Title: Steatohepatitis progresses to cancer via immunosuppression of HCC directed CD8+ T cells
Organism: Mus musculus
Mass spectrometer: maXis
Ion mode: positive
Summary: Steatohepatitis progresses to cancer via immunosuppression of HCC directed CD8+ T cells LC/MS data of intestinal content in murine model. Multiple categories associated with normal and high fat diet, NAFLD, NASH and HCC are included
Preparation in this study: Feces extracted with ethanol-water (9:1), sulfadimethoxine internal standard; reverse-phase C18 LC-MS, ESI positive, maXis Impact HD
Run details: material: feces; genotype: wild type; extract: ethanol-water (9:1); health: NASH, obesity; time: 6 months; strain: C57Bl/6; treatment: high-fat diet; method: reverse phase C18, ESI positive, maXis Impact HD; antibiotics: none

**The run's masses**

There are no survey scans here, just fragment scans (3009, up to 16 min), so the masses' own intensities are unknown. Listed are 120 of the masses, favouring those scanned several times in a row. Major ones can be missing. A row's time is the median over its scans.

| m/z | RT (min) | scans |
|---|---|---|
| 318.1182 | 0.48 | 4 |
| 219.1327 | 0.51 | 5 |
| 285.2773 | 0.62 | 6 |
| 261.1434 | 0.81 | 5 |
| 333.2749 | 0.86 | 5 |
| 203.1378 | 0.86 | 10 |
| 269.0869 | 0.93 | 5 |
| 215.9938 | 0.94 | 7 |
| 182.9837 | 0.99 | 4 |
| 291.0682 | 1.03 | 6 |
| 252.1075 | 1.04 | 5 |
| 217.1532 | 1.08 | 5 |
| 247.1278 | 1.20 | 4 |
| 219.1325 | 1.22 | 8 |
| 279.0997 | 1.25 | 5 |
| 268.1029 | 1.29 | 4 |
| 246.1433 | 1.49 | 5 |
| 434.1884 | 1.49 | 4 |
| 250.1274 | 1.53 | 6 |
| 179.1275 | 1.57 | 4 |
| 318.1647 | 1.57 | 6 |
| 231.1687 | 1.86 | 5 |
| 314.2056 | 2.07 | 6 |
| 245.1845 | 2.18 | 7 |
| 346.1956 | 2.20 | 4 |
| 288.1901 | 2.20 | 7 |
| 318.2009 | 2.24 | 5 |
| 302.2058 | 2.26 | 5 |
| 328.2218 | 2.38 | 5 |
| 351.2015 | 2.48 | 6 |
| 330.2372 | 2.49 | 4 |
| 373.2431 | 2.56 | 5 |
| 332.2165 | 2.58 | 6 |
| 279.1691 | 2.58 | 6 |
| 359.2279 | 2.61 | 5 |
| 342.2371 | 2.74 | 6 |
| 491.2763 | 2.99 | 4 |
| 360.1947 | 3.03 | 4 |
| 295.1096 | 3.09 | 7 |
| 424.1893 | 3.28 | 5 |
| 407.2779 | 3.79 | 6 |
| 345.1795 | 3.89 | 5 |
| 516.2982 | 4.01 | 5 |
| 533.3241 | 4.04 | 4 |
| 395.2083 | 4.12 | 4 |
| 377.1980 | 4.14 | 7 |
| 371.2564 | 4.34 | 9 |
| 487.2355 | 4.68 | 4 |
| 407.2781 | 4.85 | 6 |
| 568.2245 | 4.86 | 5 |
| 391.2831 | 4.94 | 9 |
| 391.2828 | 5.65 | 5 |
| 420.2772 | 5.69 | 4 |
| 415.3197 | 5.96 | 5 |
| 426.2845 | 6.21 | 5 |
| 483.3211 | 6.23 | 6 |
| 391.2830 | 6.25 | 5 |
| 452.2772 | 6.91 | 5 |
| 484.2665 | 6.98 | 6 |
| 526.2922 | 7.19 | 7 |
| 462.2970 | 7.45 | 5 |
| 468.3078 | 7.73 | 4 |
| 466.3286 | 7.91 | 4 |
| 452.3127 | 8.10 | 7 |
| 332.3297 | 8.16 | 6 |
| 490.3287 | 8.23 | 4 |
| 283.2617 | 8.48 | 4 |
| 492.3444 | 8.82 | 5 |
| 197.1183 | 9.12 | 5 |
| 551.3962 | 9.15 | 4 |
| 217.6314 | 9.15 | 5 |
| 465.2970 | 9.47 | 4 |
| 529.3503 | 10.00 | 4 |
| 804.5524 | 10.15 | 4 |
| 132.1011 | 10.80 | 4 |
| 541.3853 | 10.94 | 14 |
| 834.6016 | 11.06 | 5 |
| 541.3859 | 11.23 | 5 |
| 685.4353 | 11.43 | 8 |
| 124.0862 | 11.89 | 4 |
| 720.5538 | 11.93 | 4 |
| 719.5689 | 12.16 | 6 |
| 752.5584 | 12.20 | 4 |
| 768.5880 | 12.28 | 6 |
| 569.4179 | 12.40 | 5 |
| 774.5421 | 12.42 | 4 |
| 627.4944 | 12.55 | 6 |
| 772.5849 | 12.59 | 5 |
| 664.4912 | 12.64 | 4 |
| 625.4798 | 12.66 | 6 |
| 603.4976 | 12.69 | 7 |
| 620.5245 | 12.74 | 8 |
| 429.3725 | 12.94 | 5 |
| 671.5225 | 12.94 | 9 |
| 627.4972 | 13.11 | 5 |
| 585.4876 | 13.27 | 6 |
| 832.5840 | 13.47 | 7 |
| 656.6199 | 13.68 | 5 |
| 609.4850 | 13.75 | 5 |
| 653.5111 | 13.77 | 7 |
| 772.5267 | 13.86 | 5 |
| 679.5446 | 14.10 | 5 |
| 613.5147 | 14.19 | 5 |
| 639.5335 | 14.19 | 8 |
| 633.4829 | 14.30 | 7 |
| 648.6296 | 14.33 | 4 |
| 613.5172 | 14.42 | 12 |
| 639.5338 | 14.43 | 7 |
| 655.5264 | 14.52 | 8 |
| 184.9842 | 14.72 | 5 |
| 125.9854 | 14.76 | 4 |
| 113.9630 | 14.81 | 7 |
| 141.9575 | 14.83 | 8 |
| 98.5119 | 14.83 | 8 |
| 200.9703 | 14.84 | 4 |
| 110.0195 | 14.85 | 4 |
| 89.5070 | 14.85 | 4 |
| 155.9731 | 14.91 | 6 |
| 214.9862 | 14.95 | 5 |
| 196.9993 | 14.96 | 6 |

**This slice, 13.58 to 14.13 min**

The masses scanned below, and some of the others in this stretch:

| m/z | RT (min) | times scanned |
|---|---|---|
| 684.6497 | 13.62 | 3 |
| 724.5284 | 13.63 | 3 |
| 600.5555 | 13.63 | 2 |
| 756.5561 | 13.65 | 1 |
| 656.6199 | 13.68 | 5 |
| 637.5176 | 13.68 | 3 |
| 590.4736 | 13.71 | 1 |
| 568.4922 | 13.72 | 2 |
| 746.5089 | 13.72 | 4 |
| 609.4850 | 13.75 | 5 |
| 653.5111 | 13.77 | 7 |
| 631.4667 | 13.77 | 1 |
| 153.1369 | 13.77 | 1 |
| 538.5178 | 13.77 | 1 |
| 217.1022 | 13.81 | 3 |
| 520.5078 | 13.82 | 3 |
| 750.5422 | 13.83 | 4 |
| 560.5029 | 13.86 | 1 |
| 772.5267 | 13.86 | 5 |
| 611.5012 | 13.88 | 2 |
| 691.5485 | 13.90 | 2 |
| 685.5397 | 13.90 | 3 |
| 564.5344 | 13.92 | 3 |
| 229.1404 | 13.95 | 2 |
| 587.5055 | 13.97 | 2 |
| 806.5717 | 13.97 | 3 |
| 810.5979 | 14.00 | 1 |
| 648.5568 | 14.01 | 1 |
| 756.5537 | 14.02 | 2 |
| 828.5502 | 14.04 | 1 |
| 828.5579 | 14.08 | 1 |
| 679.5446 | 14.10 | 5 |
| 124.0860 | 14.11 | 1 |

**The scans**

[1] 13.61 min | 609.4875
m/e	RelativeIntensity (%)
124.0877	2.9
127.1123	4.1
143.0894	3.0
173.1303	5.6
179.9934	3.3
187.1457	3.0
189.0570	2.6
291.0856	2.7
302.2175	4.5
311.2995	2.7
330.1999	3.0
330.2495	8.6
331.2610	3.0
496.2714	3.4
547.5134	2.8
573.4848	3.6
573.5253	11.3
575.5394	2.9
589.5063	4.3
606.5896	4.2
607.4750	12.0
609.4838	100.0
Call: Best ion formula, uncertain: C40H65O4+.

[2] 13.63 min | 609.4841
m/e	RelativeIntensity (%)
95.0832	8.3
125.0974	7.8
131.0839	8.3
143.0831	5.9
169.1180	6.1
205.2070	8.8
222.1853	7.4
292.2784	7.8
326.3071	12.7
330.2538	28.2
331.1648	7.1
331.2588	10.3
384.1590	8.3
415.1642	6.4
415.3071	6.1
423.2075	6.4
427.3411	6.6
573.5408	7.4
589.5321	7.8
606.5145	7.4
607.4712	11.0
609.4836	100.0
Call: Best ion formula, uncertain: C40H65O4+. A better scan would help confirm this.

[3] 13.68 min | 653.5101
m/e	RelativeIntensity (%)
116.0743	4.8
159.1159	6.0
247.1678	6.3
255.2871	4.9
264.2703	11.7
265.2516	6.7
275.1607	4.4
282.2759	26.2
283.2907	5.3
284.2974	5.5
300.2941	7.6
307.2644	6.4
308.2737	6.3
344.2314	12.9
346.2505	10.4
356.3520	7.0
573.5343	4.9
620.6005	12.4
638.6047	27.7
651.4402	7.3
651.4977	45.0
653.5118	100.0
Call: Small ions: 159.1159 C12H15+. Formula: undetermined. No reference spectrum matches.

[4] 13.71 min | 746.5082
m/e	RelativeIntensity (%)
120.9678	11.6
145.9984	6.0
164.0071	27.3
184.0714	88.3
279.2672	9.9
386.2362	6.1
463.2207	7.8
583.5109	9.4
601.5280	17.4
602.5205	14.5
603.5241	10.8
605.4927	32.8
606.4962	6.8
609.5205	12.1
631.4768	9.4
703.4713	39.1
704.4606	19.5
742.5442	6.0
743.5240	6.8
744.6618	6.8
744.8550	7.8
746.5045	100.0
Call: Composition C41H74NNaO7P+; not identified further. Confidence 0.95. Likely class: Glycerophospholipids. This ion alone may not settle the call.
Peak formulas, by exact mass: 120.9678 C2H2O4P+; 145.9984 C4H5NO3P+; 164.0071 C2H8NNaO4P+; 279.2672 C19H35O+; 463.2207 C23H37NaO6P+; 609.5205 C39H70NaO3+ (loss of C2H4NO4P); 631.4768 C37H69NaO4P+ (loss of C4H5NO3); 704.4606 C38H68NNaO7P+ (loss of C3H6); 746.5045 C41H74NNaO7P+ (precursor)

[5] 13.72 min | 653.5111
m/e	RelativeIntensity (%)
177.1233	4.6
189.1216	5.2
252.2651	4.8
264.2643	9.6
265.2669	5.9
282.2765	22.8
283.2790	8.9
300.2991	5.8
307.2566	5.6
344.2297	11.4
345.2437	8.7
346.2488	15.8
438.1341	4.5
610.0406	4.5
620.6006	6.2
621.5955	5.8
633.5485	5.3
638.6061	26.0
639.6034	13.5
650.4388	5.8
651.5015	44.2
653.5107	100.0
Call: Best ion formula, uncertain: C42H69O5+. This spectrum alone may not be enough to confirm it.

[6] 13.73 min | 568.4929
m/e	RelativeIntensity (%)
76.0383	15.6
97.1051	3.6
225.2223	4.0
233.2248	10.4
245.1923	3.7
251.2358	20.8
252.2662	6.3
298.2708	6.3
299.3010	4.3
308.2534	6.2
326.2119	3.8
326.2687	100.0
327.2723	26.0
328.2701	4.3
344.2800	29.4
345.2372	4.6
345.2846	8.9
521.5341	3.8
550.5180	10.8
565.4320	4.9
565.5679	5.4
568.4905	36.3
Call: Tentatively CC(C)CCCCCCCCCCCC(=O)OC(CCCCCCCCCCCC(C)C)CC(=O)NCC(=O)O or a related isomer (C34H65NO5, [M+H]+). Confidence 0.53. Likely class: Carboxylic acids and derivatives.
Peak formulas, by exact mass: 76.0383 C2H6NO2+; 233.2248 C17H29+; 251.2358 C17H31O+; 252.2662 C17H34N+; 298.2708 C18H36NO2+; 326.2687 C19H36NO3+; 344.2800 C19H38NO4+; 568.4905 C34H66NO5+ (precursor)

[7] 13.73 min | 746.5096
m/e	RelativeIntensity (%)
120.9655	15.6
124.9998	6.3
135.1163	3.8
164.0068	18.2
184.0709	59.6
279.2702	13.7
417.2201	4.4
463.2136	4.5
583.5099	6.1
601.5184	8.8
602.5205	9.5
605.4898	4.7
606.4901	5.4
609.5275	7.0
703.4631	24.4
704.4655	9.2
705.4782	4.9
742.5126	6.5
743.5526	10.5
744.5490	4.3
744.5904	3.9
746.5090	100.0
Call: Best ion formula, uncertain: C41H74NNaO7P+. A better scan would help confirm this. Confidence 0.72.
Peak formulas, by exact mass: 135.1163 C10H15+; 164.0068 C2H8NNaO4P+; 601.5184 C39H69O4+ (loss of C2H5NNaO3P); 703.4631 C39H69NaO7P+ (loss of C2H5N); 746.5090 C41H74NNaO7P+ (precursor)

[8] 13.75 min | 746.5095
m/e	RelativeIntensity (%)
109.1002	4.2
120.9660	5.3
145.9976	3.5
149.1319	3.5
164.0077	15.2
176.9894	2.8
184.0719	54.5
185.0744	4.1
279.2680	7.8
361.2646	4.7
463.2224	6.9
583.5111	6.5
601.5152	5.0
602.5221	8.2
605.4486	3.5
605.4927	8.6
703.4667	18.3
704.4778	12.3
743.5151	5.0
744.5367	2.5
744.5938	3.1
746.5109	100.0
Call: Best ion formula, uncertain: C41H74NNaO7P+. A better scan would help confirm this. Confidence 0.72.
Peak formulas, by exact mass: 109.1002 C8H13+; 145.9976 C2H6NNaO3P+; 149.1319 C11H17+; 164.0077 C2H8NNaO4P+; 279.2680 C19H35O+; 463.2224 C23H37NaO6P+; 703.4667 C39H69NaO7P+ (loss of C2H5N); 746.5109 C41H74NNaO7P+ (precursor)

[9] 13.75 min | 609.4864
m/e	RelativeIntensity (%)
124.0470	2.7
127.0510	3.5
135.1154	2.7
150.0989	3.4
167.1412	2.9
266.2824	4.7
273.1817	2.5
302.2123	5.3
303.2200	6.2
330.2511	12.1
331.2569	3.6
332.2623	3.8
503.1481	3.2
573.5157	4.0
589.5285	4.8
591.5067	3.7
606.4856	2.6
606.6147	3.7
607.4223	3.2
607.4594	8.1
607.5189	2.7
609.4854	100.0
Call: Best ion formula, uncertain: C40H65O4+. A better scan would help confirm this.

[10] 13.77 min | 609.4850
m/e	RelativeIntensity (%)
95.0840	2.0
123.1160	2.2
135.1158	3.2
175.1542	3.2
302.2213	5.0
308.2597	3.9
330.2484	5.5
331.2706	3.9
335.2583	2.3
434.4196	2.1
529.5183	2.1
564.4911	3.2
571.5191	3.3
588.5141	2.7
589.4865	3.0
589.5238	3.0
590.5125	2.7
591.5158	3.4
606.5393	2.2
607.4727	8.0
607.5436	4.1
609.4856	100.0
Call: Best ion formula, uncertain: C40H65O4+.

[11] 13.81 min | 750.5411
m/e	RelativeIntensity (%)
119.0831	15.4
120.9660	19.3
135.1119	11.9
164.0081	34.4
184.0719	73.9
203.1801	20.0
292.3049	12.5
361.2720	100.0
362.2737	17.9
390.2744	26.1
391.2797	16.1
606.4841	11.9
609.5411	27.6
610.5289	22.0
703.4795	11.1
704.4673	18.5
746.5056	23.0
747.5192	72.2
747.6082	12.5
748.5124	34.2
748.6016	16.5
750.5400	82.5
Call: Composition C43H77NO7P+; not identified further.

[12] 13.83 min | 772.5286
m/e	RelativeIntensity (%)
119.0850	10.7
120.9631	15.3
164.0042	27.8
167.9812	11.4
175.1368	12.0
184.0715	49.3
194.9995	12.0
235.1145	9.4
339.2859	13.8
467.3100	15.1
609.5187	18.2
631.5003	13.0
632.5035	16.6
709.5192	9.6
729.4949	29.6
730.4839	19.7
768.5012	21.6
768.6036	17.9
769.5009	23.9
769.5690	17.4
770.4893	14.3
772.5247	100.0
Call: Best ion formula, uncertain: C45H75NO7P+. A better scan would help confirm this.

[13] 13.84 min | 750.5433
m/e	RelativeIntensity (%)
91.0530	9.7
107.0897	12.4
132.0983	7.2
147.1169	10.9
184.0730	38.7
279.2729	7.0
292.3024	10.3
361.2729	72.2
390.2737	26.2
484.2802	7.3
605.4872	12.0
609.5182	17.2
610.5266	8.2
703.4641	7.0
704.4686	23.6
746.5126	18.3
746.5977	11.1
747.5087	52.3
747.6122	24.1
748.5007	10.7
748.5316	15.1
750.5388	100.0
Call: Composition C43H77NO7P+; not identified further.

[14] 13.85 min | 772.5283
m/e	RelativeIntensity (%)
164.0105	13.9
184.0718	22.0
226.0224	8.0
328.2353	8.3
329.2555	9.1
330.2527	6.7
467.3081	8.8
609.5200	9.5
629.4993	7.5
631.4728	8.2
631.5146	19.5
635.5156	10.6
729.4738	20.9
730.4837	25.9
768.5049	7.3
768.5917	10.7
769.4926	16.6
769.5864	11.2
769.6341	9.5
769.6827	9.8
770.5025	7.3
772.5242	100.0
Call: Best ion formula, uncertain: C45H75NO7P+. A better scan would help confirm this.

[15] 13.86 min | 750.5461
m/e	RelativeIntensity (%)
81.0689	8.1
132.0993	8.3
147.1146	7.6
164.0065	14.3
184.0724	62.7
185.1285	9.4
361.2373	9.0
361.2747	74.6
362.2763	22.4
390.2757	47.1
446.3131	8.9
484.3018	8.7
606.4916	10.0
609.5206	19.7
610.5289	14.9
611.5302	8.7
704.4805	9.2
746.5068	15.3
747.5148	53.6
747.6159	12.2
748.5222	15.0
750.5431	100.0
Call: Composition C43H77NO7P+; not identified further. Confidence 0.95. Likely class: Glycerophospholipids. A better scan would help confirm this.
Peak formulas, by exact mass: 81.0689 C6H9+; 184.0724 C5H15NO4P+; 361.2373 C22H33O4+; 609.5206 C41H69O3+ (loss of C2H8NO4P); 610.5289 C37H73NO3P+ (loss of C6H4O4); 750.5431 C43H77NO7P+ (precursor)

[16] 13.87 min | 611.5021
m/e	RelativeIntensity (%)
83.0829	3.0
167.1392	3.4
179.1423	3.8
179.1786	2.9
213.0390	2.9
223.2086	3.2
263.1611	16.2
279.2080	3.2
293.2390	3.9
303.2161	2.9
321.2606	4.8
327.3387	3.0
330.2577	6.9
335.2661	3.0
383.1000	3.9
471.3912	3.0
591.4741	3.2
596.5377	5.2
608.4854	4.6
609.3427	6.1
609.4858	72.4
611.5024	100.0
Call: Best ion formula, uncertain: C40H67O4+. A better scan would help confirm this.

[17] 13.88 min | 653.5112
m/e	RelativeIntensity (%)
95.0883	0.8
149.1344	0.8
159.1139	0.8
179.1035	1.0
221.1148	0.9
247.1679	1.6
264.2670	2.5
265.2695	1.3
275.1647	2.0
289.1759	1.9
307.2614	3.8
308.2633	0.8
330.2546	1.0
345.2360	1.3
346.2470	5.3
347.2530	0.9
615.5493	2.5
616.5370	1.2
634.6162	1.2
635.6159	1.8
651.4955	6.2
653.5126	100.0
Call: Best ion formula, uncertain: C42H69O5+. This spectrum alone may not be enough to confirm it.

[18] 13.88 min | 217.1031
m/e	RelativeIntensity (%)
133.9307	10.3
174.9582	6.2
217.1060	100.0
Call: Reads as inorganic or metal-containing ion. A better scan would help confirm this. Confidence 0.75.

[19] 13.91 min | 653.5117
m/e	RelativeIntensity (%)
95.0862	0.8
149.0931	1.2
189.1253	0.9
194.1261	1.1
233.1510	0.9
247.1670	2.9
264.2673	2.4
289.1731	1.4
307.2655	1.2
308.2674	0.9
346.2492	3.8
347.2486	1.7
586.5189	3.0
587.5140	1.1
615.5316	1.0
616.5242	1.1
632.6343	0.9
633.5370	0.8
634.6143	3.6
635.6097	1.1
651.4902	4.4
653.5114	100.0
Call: Best ion formula, uncertain: C40H70NaO5+. This ion alone may not settle the call.

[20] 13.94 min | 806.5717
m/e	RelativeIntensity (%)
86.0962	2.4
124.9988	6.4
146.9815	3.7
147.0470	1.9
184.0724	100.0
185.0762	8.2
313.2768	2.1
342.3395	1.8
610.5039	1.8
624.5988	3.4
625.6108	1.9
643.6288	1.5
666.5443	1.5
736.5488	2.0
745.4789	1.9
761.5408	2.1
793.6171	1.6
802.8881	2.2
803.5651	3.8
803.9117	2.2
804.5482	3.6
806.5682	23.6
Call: Likely the lipid PC 38:6 (C46H80NO8P, [M+H]+). Confidence 0.85.
Peak formulas, by exact mass: 124.9988 C2H6O4P+; 184.0724 C5H15NO4P+; 806.5682 C46H81NO8P+ (precursor)

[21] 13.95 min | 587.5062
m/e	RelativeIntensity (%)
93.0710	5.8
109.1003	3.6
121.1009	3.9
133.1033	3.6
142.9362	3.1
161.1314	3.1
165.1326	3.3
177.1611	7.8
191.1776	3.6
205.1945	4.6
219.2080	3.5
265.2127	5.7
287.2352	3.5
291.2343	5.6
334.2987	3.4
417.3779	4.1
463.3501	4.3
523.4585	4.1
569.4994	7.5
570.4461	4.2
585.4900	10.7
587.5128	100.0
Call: Small ions: 161.1314 C12H17+, 121.1009 C9H13+, 109.1003 C8H13+. Formula: undetermined. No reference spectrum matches.

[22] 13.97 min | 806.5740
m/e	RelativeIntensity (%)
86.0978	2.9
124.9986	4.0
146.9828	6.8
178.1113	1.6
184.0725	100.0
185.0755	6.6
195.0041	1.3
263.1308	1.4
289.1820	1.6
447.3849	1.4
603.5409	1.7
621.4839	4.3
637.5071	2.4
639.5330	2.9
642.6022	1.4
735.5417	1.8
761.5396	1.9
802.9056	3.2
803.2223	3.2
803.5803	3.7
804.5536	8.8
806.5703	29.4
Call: C46H81NO8P+; most likely C46H80NO8P as [M+H]+. No structure assigned. Confidence 0.90. Likely class: Glycerophospholipids.
Peak formulas, by exact mass: 124.9986 C2H6O4P+; 146.9828 C4H4O4P+; 184.0725 C5H15NO4P+; 806.5703 C46H81NO8P+ (precursor)

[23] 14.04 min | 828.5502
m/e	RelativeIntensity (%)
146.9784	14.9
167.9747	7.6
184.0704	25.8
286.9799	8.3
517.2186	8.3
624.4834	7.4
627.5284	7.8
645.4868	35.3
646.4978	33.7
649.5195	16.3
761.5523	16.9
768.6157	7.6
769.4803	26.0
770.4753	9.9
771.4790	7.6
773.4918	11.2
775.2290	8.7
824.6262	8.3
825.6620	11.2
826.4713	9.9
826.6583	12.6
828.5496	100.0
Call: Appears at about the same time as scan 20, and the two masses fit one molecule, C46H80NO8P, as [M+H]+ there and [M+Na]+ here. Tentatively the lipid PC O-38:7;O (C46H80NO8P, [M+Na]+).

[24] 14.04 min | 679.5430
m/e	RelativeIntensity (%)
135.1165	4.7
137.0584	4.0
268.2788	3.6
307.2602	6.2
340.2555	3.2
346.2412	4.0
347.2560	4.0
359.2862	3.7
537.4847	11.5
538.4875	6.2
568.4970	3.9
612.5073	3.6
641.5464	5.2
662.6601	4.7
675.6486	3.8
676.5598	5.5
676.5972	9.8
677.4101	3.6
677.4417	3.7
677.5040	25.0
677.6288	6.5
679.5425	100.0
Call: Small ions: 135.1165 C10H15+. Formula: undetermined. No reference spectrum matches.

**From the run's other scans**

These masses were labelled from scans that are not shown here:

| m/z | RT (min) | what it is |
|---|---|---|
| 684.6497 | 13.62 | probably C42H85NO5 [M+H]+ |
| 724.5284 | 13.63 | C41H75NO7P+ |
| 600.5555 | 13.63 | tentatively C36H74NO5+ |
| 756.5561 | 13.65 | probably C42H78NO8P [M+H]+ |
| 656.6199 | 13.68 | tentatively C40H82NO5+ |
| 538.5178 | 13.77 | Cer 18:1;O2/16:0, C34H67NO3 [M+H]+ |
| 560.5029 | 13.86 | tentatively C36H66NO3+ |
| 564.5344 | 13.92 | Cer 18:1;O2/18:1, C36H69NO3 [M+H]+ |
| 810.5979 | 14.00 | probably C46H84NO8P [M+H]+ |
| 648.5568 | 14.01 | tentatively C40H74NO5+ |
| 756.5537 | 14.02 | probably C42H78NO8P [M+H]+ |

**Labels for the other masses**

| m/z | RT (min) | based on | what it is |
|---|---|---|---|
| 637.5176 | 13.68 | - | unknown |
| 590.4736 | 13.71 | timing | probably [M+Na]+ of the molecule that gives 568.4922 (C34H65NO5) |
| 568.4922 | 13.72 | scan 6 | tentatively CC(C)CCCCCCCCCCCC(=O)OC(CCCCCCCCCCCC(C)C)CC(=O)NCC(=O)O or an isomer, C34H65NO5 [M+H]+ |
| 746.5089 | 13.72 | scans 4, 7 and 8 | probably C41H74NNaO7P+ |
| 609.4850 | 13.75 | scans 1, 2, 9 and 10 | tentatively C40H65O4+ |
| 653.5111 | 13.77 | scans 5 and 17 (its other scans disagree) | tentatively C42H69O5+ |
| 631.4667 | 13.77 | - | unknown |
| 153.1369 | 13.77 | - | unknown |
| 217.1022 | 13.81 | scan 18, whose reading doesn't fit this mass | unknown |
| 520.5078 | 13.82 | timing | probably [M+H-H2O]+ of the molecule that gives 538.5178 (Cer 18:1;O2/16:0) |
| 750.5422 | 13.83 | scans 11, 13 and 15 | probably C43H77NO7P+ |
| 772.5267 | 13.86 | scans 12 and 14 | tentatively C45H75NO7P+ |
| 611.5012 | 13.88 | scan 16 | tentatively C40H67O4+ |
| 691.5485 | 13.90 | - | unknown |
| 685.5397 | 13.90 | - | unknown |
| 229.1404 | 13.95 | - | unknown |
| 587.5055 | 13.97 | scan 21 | unknown |
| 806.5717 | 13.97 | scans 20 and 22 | likely PC 38:6, C46H80NO8P [M+H]+ |
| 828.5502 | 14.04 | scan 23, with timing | probably [M+Na]+ of the molecule that gives 806.5717 (likely PC 38:6) |
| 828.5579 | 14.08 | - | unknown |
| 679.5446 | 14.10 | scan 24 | unknown |
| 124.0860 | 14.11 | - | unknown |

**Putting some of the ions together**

- At 13.72 min, 2 masses probably come from one molecule, tentatively CC(C)CCCCCCCCCCCC(=O)OC(CCCCCCCCCCCC(C)C)CC(=O)NCC(=O)O or an isomer (C34H65NO5): 568.4922 [M+H]+ and 590.4736 [M+Na]+.
- At 13.77 min, 2 masses probably come from one molecule, Cer 18:1;O2/16:0 (C34H67NO3): 538.5178 [M+H]+ and 520.5078 [M+H-H2O]+.
- At 13.97 min, 2 masses probably come from one molecule, likely PC 38:6 (C46H80NO8P): 806.5717 [M+H]+ and 828.5502 [M+Na]+.